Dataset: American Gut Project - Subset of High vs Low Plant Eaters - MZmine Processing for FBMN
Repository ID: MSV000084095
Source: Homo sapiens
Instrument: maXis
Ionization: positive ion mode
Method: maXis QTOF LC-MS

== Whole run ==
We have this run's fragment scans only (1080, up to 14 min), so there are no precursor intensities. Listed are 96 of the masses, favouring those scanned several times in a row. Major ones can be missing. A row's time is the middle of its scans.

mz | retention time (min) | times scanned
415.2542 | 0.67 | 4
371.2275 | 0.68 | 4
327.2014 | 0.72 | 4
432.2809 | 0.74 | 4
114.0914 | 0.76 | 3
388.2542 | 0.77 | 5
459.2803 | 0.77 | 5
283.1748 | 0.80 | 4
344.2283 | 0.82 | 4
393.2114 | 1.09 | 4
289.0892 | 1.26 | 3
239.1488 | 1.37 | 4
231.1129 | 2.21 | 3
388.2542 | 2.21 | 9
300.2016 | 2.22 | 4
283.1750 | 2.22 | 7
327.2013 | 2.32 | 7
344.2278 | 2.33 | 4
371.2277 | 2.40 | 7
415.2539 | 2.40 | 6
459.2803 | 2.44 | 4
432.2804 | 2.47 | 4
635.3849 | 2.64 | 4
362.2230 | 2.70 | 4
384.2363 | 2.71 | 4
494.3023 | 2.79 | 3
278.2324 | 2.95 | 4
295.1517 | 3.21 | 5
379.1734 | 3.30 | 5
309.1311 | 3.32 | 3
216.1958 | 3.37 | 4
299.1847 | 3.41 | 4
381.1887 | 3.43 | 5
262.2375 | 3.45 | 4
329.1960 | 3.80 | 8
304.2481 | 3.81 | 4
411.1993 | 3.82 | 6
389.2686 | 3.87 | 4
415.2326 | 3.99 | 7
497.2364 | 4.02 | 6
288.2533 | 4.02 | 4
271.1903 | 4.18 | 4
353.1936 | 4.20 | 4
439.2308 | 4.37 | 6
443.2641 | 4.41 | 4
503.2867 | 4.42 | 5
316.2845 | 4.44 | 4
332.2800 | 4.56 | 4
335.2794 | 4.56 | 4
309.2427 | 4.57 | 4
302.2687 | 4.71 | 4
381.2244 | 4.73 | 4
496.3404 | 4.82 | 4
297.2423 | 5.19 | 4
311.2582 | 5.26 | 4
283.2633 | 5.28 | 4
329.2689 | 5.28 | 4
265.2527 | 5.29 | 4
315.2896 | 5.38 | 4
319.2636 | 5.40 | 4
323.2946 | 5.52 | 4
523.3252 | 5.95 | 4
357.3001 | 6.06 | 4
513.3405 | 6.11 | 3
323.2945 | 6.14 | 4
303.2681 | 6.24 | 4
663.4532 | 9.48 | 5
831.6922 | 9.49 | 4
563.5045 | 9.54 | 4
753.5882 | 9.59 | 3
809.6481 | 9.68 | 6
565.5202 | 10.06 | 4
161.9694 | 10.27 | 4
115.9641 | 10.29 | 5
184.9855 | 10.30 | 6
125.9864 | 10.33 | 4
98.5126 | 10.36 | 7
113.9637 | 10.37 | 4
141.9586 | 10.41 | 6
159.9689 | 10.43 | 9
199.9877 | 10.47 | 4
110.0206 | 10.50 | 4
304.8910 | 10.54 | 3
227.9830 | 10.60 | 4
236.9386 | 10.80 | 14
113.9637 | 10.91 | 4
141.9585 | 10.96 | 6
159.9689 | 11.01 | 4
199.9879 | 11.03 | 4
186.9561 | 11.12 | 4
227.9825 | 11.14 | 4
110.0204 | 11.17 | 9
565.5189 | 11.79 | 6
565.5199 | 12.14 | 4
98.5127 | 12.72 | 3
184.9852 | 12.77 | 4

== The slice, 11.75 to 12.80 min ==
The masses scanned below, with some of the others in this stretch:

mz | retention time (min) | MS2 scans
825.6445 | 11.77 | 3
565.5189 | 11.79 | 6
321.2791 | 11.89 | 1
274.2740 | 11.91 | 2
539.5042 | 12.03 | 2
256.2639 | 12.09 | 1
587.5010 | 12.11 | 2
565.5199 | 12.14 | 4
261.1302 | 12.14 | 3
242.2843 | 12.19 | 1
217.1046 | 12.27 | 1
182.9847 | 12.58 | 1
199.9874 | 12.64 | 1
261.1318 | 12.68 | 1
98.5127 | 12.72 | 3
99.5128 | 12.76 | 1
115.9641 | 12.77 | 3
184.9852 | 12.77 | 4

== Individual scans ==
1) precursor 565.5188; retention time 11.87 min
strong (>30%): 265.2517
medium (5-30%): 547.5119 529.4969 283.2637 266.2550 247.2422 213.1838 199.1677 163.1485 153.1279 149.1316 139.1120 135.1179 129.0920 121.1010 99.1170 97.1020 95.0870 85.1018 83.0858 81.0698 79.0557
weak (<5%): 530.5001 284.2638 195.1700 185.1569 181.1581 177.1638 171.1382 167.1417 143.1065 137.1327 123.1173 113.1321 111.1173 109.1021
The ion is C36H69O4+.

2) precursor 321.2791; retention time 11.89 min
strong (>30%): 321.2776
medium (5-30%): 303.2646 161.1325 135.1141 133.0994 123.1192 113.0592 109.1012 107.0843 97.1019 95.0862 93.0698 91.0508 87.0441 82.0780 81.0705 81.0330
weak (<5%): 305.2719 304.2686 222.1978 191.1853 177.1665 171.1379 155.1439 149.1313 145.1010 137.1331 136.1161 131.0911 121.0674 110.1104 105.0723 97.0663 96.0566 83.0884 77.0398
The ion is C21H37O2+. Confidence 0.99.
Fragment ions:
  81.0330: C5H5O+
  81.0705: C6H9+
  87.0441: C4H7O2+
  93.0698: C7H9+
  95.0862: C7H11+
  97.1019: C7H13+
  109.1012: C8H13+
  113.0592: C6H9O2+
  137.1331: C10H17+
  145.1010: C11H13+
  155.1439: C10H19O+
  161.1325: C12H17+
  171.1379: C10H19O2+
  321.2776: precursor

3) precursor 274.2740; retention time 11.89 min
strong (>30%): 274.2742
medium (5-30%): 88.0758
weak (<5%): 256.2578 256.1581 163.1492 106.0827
Tentatively Lauryldiethanolamine, CCCCCCCCCCCCN(CCO)CCO or a related isomer (C16H35NO2, [M+H]+).

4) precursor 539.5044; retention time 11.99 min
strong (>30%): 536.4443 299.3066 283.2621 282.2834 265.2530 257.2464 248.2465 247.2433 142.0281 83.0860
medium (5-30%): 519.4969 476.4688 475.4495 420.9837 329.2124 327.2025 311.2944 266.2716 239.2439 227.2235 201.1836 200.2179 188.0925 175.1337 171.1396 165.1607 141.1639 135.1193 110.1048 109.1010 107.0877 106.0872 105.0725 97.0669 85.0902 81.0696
Tentative composition C34H67O4+. Some main peaks are unassigned, so the spectrum may be mixed.

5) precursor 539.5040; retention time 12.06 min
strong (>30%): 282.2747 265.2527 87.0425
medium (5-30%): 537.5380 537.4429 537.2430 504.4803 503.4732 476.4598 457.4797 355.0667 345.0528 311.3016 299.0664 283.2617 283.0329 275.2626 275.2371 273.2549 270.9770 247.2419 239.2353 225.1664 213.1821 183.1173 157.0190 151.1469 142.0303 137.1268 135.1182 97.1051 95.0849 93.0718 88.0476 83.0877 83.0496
Tentative composition C34H67O4+. Some main peaks are unassigned, so the spectrum may be mixed.

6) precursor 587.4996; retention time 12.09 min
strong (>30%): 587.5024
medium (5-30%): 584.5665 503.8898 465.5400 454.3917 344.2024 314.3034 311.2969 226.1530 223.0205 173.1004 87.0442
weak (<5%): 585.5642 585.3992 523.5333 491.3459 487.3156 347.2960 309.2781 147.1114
The ion is C36H68NaO4+. This ion alone may not settle the call.

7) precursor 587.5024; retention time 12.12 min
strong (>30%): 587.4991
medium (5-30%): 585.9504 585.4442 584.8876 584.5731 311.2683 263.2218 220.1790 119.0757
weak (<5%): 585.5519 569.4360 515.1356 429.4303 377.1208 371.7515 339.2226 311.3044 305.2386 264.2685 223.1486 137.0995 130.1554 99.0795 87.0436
The ion is C36H68NaO4+. This ion alone may not settle the call.

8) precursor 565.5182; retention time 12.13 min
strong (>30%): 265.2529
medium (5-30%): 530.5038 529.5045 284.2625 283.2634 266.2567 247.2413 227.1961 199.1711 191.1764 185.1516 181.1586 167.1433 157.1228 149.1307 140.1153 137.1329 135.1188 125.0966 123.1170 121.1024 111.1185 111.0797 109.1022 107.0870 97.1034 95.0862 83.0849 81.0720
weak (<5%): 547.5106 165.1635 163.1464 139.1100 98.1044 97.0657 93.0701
The ion is C36H69O4+. Confidence 1.00.
Fragment ions:
  83.0849: C6H11+
  93.0701: C7H9+
  95.0862: C7H11+
  97.0657: C6H9O+
  109.1022: C8H13+
  111.0797: C7H11O+
  123.1170: C9H15+
  125.0966: C8H13O+
  137.1329: C10H17+
  157.1228: C9H17O2+
  165.1635: C12H21+
  167.1433: C11H19O+
  181.1586: C12H21O+
  247.2413: C18H31+
  265.2529: C18H33O+
  283.2634: C18H35O2+
  547.5106: C36H67O3+ (H2O lost)

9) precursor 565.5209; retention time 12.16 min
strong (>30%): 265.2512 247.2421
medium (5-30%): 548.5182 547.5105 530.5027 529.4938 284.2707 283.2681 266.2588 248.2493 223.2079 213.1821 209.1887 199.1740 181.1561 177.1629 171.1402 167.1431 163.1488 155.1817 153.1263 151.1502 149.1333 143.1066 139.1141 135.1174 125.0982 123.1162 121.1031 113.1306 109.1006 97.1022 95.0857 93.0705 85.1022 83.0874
The ion is C36H69O4+. This scan alone may not settle the call.

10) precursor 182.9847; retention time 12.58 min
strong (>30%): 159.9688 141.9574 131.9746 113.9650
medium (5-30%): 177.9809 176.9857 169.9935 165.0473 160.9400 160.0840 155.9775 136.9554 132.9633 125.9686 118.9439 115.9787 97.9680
Likely inorganic or metal-containing ion. Confidence 0.80.

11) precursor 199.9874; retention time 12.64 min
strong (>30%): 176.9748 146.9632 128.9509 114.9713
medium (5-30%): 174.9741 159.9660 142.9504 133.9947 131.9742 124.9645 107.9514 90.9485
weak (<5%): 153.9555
Likely inorganic or metal-containing ion. Confidence 0.80.

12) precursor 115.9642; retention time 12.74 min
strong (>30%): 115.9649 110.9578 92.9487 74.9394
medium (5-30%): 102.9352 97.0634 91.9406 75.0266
Likely inorganic or metal-containing ion. Confidence 0.80.

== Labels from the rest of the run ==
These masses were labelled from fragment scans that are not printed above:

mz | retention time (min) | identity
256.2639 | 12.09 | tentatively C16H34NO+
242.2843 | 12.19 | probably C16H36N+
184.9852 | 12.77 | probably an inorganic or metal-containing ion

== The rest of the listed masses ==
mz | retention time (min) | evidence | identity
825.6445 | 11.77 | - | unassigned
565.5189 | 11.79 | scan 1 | probably C36H69O4+
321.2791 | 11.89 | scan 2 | C21H37O2+
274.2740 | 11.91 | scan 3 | tentatively Lauryldiethanolamine or an isomer, C16H35NO2 [M+H]+, usually a lab contaminant
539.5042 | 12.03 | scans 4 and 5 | tentatively C34H67O4+ (the spectrum may be mixed)
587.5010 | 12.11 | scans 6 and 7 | probably C36H68NaO4+
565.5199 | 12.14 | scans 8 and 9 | C36H69O4+
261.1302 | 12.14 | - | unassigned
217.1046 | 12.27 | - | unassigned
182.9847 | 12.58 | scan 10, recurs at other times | probably an inorganic or metal-containing ion (perhaps background, or a peak's tail)
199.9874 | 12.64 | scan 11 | probably an inorganic or metal-containing ion
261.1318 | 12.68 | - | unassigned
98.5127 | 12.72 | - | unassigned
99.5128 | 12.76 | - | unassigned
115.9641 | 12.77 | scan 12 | probably an inorganic or metal-containing ion